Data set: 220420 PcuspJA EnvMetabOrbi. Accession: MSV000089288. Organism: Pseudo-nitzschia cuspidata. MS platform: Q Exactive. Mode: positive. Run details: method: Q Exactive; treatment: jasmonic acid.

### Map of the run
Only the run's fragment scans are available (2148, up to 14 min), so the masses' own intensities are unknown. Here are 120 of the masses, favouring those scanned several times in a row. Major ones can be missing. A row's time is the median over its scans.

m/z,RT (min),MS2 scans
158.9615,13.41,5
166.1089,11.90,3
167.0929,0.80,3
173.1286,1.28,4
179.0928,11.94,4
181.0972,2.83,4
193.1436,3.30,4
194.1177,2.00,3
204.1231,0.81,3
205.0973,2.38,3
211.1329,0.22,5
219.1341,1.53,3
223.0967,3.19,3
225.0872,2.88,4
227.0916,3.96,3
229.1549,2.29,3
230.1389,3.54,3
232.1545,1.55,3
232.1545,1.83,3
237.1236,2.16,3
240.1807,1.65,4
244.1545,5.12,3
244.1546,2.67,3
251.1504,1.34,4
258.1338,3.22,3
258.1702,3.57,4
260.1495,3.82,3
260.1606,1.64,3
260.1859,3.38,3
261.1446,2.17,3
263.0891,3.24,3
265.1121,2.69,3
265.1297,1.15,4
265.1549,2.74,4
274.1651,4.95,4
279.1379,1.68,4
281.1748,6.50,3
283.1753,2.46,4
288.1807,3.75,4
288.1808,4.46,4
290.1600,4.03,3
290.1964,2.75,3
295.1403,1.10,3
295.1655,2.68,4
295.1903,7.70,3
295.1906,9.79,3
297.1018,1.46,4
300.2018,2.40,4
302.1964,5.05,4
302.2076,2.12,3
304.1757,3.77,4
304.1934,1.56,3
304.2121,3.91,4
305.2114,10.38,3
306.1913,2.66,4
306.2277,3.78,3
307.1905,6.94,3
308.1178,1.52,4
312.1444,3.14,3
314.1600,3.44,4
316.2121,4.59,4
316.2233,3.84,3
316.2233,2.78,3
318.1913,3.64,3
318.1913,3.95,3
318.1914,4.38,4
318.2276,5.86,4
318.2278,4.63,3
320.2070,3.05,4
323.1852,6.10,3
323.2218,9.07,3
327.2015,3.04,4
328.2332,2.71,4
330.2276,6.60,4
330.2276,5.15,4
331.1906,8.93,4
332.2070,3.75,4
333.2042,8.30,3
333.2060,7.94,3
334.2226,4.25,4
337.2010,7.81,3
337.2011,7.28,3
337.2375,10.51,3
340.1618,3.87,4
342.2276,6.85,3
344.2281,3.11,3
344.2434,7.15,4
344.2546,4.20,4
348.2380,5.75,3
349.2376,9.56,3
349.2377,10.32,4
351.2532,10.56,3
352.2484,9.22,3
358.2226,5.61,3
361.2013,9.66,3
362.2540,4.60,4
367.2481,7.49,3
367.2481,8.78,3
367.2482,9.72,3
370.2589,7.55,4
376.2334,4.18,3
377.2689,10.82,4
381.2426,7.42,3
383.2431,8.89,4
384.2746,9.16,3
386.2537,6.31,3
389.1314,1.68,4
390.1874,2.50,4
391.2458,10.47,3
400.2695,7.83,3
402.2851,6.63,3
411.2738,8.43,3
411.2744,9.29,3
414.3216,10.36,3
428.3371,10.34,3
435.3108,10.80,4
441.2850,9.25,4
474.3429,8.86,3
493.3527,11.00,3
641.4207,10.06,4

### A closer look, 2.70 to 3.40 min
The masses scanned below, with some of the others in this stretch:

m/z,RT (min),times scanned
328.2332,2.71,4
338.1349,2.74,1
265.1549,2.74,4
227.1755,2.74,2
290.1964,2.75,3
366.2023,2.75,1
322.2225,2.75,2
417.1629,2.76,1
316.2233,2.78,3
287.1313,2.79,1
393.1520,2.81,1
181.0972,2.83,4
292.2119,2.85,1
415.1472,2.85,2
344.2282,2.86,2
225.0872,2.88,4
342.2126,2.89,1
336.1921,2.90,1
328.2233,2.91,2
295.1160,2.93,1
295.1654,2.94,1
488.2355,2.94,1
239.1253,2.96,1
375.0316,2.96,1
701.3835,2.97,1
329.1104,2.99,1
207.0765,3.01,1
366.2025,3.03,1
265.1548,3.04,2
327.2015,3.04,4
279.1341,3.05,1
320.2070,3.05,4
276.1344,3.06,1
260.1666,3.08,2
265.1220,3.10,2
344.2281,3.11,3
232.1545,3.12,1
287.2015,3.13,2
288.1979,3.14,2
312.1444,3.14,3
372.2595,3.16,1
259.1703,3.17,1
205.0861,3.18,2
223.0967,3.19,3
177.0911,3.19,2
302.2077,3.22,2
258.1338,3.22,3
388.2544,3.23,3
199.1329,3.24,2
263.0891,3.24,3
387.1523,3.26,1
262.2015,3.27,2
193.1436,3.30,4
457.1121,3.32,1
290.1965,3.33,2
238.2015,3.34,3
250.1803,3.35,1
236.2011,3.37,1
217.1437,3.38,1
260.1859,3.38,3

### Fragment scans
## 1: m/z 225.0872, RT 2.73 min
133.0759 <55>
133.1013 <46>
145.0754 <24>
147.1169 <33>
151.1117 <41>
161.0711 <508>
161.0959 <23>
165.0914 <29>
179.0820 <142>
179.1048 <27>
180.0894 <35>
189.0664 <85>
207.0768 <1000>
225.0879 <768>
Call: C10H13N2O4+; most likely C10H12N2O4 as [M+H]+. No structure assigned.
Peak formulas, by exact mass: 133.0759: C8H9N2+ loss of C2H4O4; 161.0711: C9H9N2O+ loss of CH2O2 + H2O; 179.0820: C9H11N2O2+ loss of CH2O2; 189.0664: C10H9N2O2+ loss of 2 H2O; 207.0768: C10H11N2O3+ loss of H2O; 225.0879: precursor

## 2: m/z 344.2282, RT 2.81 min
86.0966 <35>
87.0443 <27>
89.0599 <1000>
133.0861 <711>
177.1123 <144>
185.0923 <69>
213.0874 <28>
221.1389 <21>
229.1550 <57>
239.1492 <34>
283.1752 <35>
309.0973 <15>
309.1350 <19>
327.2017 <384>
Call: Best structure, with high confidence: heptaethylene glycol, OCCOCCOCCOCCOCCOCCOCCO (C14H30O8, [M+NH4]+).
Structure candidates for C14H30O8 [M+NH4]+, most likely first: 0.95 heptaethylene glycol, OCCOCCOCCOCCOCCOCCOCCO; 0.05 none of these
Peak formulas, by exact mass: 89.0599: C4H9O2+ (*CCOCCO); 177.1123: C8H17O4+ (*CCOCCOCCOCCO); 327.2017: C14H31O8+ loss of NH3

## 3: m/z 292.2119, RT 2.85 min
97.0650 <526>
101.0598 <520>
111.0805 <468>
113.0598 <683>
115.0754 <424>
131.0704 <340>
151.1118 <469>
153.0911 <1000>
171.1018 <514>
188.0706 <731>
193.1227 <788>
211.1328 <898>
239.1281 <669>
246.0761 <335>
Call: Tentative composition C14H30NO5+.
Peak formulas, by exact mass: 97.0650: C6H9O+; 101.0598: C5H9O2+ loss of C9H21NO3; 111.0805: C7H11O+; 113.0598: C6H9O2+; 115.0754: C6H11O2+ loss of C8H19NO3; 131.0704: C6H11O3+ loss of C8H19NO2; 151.1118: C10H15O+; 153.0911: C9H13O2+; 193.1227: C12H17O2+; 211.1328: C12H19O3+

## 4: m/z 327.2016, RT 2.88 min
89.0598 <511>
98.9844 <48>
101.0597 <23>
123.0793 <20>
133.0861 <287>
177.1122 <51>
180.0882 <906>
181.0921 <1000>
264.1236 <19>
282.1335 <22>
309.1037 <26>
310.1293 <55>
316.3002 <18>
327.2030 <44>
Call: Tentative composition C14H31O8+.

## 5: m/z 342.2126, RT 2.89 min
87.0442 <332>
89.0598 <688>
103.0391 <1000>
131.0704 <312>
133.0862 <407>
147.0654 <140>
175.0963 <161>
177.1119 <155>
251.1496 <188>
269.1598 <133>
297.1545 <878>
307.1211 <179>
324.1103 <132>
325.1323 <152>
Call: Tentatively CCOC(=O)COCCOCCOCCOCCOCCO or a related isomer (C14H28O8, [M+NH4]+).
Structure candidates for C14H28O8 [M+NH4]+, most likely first: 0.42 CCOC(=O)COCCOCCOCCOCCOCCO; 0.58 none of these
Peak formulas, by exact mass: 87.0442: C4H7O2+; 89.0598: C4H9O2+; 103.0391: C4H7O3+; 131.0704: C6H11O3+; 147.0654: C6H11O4+; 175.0963: C8H15O4+; 177.1119: C8H17O4+ loss of C6H15NO4; 251.1496: C11H23O6+ loss of C3H9NO2; 269.1598: C11H25O7+ loss of C3H7NO; 297.1545: C12H25O8+ loss of C2H7N

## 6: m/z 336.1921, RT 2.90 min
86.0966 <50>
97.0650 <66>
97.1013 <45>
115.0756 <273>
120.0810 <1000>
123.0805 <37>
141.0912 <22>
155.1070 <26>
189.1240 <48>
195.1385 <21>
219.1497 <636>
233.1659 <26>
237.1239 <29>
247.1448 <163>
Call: C17H26N3O4+; most likely C17H25N3O4 as [M+H]+. No structure assigned.
Structure candidates for C17H25N3O4 [M+H]+, most likely first: 0.38 Phe-Val-Ala, CC(NC(=O)C(NC(=O)C(N)Cc1ccccc1)C(C)C)C(=O)O; 0.62 none of these
Peak formulas, by exact mass: 86.0966: C5H12N+; 97.0650: C6H9O+; 97.1013: C7H13+; 115.0756: C6H11O2+; 120.0810: C8H10N+; 189.1240: C8H17N2O3+ loss of C9H9NO; 219.1497: C13H19N2O+ loss of C4H7NO3; 247.1448: C14H19N2O2+ loss of C3H7NO2

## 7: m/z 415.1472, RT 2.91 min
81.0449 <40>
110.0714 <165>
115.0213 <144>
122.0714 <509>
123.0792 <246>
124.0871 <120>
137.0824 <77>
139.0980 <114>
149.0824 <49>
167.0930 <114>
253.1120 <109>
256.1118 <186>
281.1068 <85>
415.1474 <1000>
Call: Fragments with one fitting formula: 167.0930 C7H11N4O+, 149.0824 C7H9N4+, 139.0980 C6H11N4+, 137.0824 C6H9N4+, 124.0871 C6H10N3+, 122.0714 C6H8N3+, 110.0714 C5H8N3+, 81.0449 C4H5N2+. Candidate ion formulas, none certain: C17H27N4O4S2+, score 0.43. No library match.

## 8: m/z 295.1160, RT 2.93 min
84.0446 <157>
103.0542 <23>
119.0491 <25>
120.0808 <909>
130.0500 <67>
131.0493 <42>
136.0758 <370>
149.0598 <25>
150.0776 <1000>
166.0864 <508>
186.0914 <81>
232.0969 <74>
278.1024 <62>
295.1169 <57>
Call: Fragments with one fitting formula: 166.0864 C9H12NO2+, 150.0776 C6H8N5+, 136.0758 C8H10NO+, 130.0500 C5H8NO3+, 120.0808 C8H10N+, 84.0446 C4H6NO+. Formula: undetermined. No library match.

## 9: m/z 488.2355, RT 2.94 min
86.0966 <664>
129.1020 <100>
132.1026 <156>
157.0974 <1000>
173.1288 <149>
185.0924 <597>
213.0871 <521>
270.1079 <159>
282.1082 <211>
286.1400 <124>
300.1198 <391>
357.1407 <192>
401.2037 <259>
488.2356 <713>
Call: Tentative composition C20H34N5O9+.
Peak formulas, by exact mass: 86.0966: C5H12N+; 129.1020: C6H13N2O+; 132.1026: C6H14NO2+; 157.0974: C7H13N2O2+; 173.1288: C8H17N2O2+; 185.0924: C8H13N2O3+; 213.0871: C9H13N2O4+; 270.1079: C11H16N3O5+; 282.1082: C12H16N3O5+; 286.1400: C12H20N3O5+; 300.1198: C12H18N3O6+ loss of C8H16N2O3; 357.1407: C14H21N4O7+ loss of C6H13NO2; 401.2037: C17H29N4O7+ loss of C3H5NO2; 488.2356: precursor

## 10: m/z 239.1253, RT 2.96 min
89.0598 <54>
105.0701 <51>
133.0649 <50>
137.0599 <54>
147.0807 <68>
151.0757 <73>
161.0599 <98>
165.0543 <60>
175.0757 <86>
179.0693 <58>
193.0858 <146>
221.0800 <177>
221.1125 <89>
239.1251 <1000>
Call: Tentative composition C11H20NaO4+. The call may need more than this one scan.

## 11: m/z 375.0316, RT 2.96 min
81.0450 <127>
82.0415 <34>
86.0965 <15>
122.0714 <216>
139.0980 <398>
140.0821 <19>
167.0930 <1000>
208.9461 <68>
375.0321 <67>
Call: Candidate ion formulas, none certain: C9H13N4NaO9P+, score 0.53; C16H12ClN4O3S+, score 0.32. If right, neutral C9H13N4O9P, [M+Na]+. If C9H13N4NaO9P+: fragment formulas: 208.9461 C2H3NaO8P+, 167.0930 C7H11N4O+, 139.0980 C6H11N4+, 122.0714 C6H8N3+, 81.0450 C4H5N2+. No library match.

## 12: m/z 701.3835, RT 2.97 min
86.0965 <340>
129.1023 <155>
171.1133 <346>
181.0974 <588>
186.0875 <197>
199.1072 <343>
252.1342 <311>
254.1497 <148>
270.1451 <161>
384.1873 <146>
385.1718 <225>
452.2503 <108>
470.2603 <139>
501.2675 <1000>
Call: Fragments with one fitting formula: 171.1133 C8H15N2O2+, 129.1023 C6H13N2O+, 86.0965 C5H12N+. Candidate ion formulas, none certain: C39H50FN6O5+, score 0.35. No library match.

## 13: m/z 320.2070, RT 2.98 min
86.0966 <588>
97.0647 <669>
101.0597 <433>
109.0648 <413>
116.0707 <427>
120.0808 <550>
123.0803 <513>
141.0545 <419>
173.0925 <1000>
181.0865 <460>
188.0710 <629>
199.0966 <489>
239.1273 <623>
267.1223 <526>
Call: Tentative composition C15H30NO6+. The call may need more than this one scan.
Peak formulas, by exact mass: 97.0647: C6H9O+; 101.0597: C5H9O2+; 109.0648: C7H9O+; 141.0545: C7H9O3+; 239.1273: C13H19O4+

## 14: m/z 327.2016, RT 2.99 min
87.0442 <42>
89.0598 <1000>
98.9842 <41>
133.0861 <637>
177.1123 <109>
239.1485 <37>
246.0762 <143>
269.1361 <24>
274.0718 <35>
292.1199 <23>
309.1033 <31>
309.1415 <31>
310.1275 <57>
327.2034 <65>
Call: Tentatively heptaethylene glycol, OCCOCCOCCOCCOCCOCCOCCO or a related isomer (C14H30O8, [M+H]+).
Structure candidates for C14H30O8 [M+H]+, most likely first: 0.14 heptaethylene glycol, OCCOCCOCCOCCOCCOCCOCCO; 0.86 none of these
Peak formulas, by exact mass: 87.0442: C4H7O2+; 89.0598: C4H9O2+; 177.1123: C8H17O4+ loss of C6H14O4; 327.2034: precursor

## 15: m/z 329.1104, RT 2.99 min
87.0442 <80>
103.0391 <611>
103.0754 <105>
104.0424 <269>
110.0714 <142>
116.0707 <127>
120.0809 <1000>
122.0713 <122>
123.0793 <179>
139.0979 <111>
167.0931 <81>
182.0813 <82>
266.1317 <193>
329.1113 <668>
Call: Fragments with one fitting formula: 167.0931 C7H11N4O+, 139.0979 C6H11N4+, 122.0713 C6H8N3+, 120.0809 C8H10N+, 116.0707 C5H10NO2+, 110.0714 C5H8N3+, 103.0754 C5H11O2+, 103.0391 C4H7O3+, 87.0442 C4H7O2+. Formula: undetermined. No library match.

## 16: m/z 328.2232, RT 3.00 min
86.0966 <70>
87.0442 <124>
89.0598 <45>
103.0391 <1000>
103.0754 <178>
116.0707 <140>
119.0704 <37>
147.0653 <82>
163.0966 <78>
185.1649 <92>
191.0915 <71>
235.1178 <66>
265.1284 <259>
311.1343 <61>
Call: Tentatively Ile-Val-Pro, CCC(C)C(N)C(=O)NC(C(=O)N1CCCC1C(=O)O)C(C)C or a related isomer (C16H29N3O4, [M+H]+).
Peak formulas, by exact mass: 86.0966: C5H12N+; 87.0442: C4H7O2+; 103.0391: C4H7O3+; 103.0754: C5H11O2+; 116.0707: C5H10NO2+; 147.0653: C6H11O4+ loss of C10H19N3; 163.0966: C7H15O4+ loss of C9H15N3; 185.1649: C10H21N2O+ loss of C6H9NO3

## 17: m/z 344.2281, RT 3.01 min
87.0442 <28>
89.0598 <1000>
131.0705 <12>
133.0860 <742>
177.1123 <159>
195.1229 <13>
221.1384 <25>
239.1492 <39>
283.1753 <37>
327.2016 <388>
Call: Comes out with scan 14, and the two masses fit one molecule, C14H30O8, as [M+H]+ there and [M+NH4]+ here. Best structure, with high confidence: heptaethylene glycol, OCCOCCOCCOCCOCCOCCOCCO (C14H30O8, [M+NH4]+).
Structure candidates for C14H30O8 [M+NH4]+, most likely first: 0.96 heptaethylene glycol, OCCOCCOCCOCCOCCOCCOCCO; 0.04 none of these
Peak formulas, by exact mass: 89.0598: C4H9O2+ (*CCOCCO); 177.1123: C8H17O4+ (*CCOCCOCCOCCO); 327.2016: C14H31O8+ loss of NH3

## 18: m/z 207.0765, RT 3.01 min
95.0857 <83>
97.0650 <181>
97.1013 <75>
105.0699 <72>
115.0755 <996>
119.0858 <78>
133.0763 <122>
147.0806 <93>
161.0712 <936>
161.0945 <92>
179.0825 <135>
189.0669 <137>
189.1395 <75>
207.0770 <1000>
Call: The ion is C10H11N2O3+.
Peak formulas, by exact mass: 95.0857: C7H11+ loss of C3N2O3; 97.0650: C6H9O+ loss of C4H2N2O2; 105.0699: C8H9+ loss of C2H2N2O3; 119.0858: C9H11+ loss of CN2O3; 133.0763: C8H9N2+ loss of C2H2O3; 161.0712: C9H9N2O+ loss of CH2O2; 179.0825: C9H11N2O2+ loss of CO; 189.0669: C10H9N2O2+ loss of H2O; 207.0770: precursor

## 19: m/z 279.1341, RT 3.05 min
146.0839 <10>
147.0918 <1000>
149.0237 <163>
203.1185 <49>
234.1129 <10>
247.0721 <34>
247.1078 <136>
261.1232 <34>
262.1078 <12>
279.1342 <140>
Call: Tentatively alpha-ribazole, Cc1cc2ncn(C3OC(CO)C(O)C3O)c2cc1C (C14H18N2O4, [M+H]+).
Structure candidates for C14H18N2O4 [M+H]+, most likely first: 0.68 alpha-ribazole, Cc1cc2ncn(C3OC(CO)C(O)C3O)c2cc1C; 0.32 none of these
Peak formulas, by exact mass: 147.0918: C9H11N2+ loss of C5H8O4; 149.0237: C8H5O3+ loss of C6H14N2O; 203.1185: C12H15N2O+ loss of C2H4O3; 247.1078: C13H15N2O3+ loss of CH4O; 279.1342: precursor

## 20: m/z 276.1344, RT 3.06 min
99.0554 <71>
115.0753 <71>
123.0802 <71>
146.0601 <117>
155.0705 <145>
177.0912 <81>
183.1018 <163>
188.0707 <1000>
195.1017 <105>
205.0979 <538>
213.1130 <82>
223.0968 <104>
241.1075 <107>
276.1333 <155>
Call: Likely Alanyl-tryptophan, CC(N)C(=O)NC(Cc1c[nH]c2ccccc12)C(=O)O or a close isomer (C14H17N3O3, [M+H]+).
Peak formulas, by exact mass: 99.0554: C4H7N2O+ loss of C10H11NO2; 115.0753: C6H11O2+ loss of C8H7N3O; 146.0601: C9H8NO+ loss of C5H10N2O2; 155.0705: C8H11O3+ loss of C6H7N3; 177.0912: C11H13O2+ loss of C3H5N3O; 183.1018: C10H15O3+ loss of C4H3N3; 188.0707: C11H10NO2+ loss of C3H8N2O; 195.1017: C11H15O3+ loss of C3H3N3; 205.0979: C11H13N2O2+ loss of C3H5NO; 276.1333: precursor

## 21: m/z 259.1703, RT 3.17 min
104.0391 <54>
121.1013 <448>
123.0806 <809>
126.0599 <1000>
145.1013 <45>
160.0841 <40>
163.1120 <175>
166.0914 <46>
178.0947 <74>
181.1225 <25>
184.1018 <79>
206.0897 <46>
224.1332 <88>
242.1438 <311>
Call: Mass differences fit NH3 to 242.1438. Fragments with one fitting formula: 163.1120 C11H15O+. Formula: undetermined. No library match.

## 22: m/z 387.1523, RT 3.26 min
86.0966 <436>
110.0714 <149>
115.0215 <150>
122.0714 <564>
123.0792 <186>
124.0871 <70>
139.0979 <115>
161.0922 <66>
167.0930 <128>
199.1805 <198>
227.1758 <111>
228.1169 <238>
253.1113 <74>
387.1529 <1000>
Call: Fragments with one fitting formula: 167.0930 C7H11N4O+, 161.0922 C6H13N2O3+, 139.0979 C6H11N4+, 124.0871 C6H10N3+, 122.0714 C6H8N3+, 110.0714 C5H8N3+, 86.0966 C5H12N+. Candidate ion formulas, none certain: C16H27N4O3S2+, score 0.12. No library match.

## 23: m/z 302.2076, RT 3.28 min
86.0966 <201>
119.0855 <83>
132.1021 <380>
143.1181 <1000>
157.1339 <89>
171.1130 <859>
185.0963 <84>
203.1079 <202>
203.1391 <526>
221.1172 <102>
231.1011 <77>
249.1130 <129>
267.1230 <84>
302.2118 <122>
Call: Tentative composition C14H28N3O4+. The call may need more than this one scan.
Peak formulas, by exact mass: 86.0966: C5H12N+; 119.0855: C9H11+; 132.1021: C6H14NO2+ loss of C8H14N2O2; 143.1181: C7H15N2O+ loss of C7H13NO3; 157.1339: C8H17N2O+ loss of C6H11NO3; 171.1130: C8H15N2O2+ loss of C6H13NO2; 203.1391: C9H19N2O3+ loss of C5H9NO

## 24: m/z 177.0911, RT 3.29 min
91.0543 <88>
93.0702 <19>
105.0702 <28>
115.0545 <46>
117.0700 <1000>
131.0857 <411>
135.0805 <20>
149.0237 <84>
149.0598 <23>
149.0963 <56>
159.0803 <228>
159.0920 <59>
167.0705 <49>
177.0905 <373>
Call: The ion is C11H13O2+.
Peak formulas, by exact mass: 91.0543: C7H7+ loss of C4H6O2; 115.0545: C9H7+ loss of C2H6O2; 117.0700: C9H9+ loss of C2H4O2; 131.0857: C10H11+ loss of CH2O2; 149.0963: C10H13O+ loss of CO; 159.0803: C11H11O+ loss of H2O; 177.0905: precursor

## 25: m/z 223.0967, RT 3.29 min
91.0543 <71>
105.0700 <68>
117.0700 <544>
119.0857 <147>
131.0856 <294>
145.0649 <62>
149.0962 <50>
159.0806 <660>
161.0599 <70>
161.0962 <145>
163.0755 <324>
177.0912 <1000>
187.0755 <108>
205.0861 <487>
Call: The ion is C12H15O4+.
Peak formulas, by exact mass: 91.0543: C7H7+ loss of C5H8O4; 105.0700: C8H9+ loss of C4H6O4; 117.0700: C9H9+ loss of C3H6O4; 119.0857: C9H11+ loss of C3H4O4; 131.0856: C10H11+ loss of C2H4O4; 145.0649: C10H9O+ loss of C2H6O3; 149.0962: C10H13O+ loss of C2H2O3; 159.0806: C11H11O+ loss of CH2O2 + H2O; 161.0599: C10H9O2+ loss of C2H6O2; 161.0962: C11H13O+ loss of CH2O3; 163.0755: C10H11O2+ loss of C2H4O2; 177.0912: C11H13O2+ loss of CH2O2; 187.0755: C12H11O2+ loss of 2 H2O; 205.0861: C12H13O3+ loss of H2O

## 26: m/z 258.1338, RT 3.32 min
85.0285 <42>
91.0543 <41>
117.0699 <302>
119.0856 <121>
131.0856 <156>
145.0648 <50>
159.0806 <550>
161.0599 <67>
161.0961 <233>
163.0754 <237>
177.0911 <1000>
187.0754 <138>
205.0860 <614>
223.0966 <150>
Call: The ion is C12H20NO5+.
Peak formulas, by exact mass: 85.0285: C4H5O2+ loss of C8H15NO3; 91.0543: C7H7+ loss of C5H13NO5; 117.0699: C9H9+; 119.0856: C9H11+ loss of C3H9NO5; 131.0856: C10H11+; 145.0648: C10H9O+; 159.0806: C11H11O+; 161.0599: C10H9O2+; 161.0961: C11H13O+; 163.0754: C10H11O2+; 177.0911: C11H13O2+; 187.0754: C12H11O2+; 205.0860: C12H13O3+ loss of 2 H2O + NH3; 223.0966: C12H15O4+ loss of H2O + NH3

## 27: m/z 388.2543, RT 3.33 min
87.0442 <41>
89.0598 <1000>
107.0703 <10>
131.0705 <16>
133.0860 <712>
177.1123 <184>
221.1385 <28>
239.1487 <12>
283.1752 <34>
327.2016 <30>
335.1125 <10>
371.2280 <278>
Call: Best structure, with high confidence: Octaethylene glycol, OCCOCCOCCOCCOCCOCCOCCOCCO (C16H34O9, [M+NH4]+). Likely class: Organooxygen compounds.
Structure candidates for C16H34O9 [M+NH4]+, most likely first: 0.91 Octaethylene glycol, OCCOCCOCCOCCOCCOCCOCCOCCO; 0.09 none of these
Peak formulas, by exact mass: 87.0442: C4H7O2+; 89.0598: C4H9O2+ (*CCOCCO); 177.1123: C8H17O4+ (*CCOCCOCCOCCO); 371.2280: C16H35O9+ loss of NH3

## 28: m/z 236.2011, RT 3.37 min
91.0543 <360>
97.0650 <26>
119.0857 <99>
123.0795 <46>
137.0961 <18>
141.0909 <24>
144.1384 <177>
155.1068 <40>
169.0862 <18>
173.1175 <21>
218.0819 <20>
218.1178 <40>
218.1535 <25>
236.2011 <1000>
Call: C15H26NO+; most likely C15H25NO as [M+H]+. No structure assigned.
Peak formulas, by exact mass: 91.0543: C7H7+ loss of C8H19NO; 97.0650: C6H9O+ loss of C9H17N; 119.0857: C9H11+ loss of C6H15NO; 144.1384: C8H18NO+ loss of C7H8; 236.2011: precursor

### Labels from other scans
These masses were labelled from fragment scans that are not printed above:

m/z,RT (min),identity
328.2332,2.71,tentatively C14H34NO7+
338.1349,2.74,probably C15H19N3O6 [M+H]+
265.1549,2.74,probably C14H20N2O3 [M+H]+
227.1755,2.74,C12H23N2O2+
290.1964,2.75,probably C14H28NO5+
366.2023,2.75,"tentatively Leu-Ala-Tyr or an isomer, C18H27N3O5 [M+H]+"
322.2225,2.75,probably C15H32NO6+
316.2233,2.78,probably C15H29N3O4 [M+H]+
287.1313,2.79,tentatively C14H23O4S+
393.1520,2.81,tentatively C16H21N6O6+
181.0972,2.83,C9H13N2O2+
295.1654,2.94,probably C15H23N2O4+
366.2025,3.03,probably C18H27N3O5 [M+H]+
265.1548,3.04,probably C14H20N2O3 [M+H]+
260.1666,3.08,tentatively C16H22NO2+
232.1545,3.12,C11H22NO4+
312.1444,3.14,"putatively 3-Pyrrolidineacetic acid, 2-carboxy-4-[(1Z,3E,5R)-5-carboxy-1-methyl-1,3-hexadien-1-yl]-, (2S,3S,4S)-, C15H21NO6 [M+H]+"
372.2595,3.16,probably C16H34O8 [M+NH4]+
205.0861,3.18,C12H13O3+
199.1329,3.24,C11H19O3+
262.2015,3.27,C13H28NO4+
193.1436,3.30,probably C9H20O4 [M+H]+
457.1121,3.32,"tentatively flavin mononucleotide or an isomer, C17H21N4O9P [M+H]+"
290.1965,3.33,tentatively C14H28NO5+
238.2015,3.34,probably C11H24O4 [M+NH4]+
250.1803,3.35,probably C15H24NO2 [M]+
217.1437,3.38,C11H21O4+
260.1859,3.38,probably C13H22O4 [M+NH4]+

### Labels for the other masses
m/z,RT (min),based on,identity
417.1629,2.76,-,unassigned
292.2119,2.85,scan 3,tentatively C14H30NO5+
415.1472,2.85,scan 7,unassigned
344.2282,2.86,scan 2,"heptaethylene glycol, C14H30O8 [M+NH4]+, usually a lab contaminant"
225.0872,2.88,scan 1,probably C10H12N2O4 [M+H]+
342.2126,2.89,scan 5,"tentatively CCOC(=O)COCCOCCOCCOCCOCCO or an isomer, C14H28O8 [M+NH4]+, usually a lab contaminant"
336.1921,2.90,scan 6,probably C17H25N3O4 [M+H]+
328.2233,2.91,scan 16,"tentatively Ile-Val-Pro or an isomer, C16H29N3O4 [M+H]+"
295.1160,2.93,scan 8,unassigned
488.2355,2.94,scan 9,tentatively C20H34N5O9+
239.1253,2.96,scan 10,tentatively C11H20NaO4+
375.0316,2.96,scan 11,unassigned
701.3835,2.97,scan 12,unassigned
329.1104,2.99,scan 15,unassigned
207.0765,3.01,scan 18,C10H11N2O3+
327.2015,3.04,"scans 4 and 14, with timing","probably [M+H]+ of the molecule that gives 344.2281 (heptaethylene glycol), usually a lab contaminant"
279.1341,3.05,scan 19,"tentatively alpha-ribazole, C14H18N2O4 [M+H]+"
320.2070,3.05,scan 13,tentatively C15H30NO6+
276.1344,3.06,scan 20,"likely Alanyl-tryptophan or an isomer, C14H17N3O3 [M+H]+"
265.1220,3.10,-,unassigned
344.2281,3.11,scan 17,"heptaethylene glycol, C14H30O8 [M+NH4]+, usually a lab contaminant"
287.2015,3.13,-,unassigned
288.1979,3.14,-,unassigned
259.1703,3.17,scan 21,unassigned
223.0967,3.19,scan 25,C12H15O4+
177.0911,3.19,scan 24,C11H13O2+
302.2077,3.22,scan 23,tentatively C14H28N3O4+
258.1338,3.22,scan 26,C12H20NO5+
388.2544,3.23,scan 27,"Octaethylene glycol, C16H34O9 [M+NH4]+, usually a lab contaminant"
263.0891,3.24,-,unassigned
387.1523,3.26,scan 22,unassigned
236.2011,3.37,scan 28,probably C15H25NO [M+H]+

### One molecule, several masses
- At 3.11 min, 2 masses probably come from one molecule, heptaethylene glycol (C14H30O8), usually a lab contaminant: 344.2281 [M+NH4]+ and 327.2015 [M+H]+.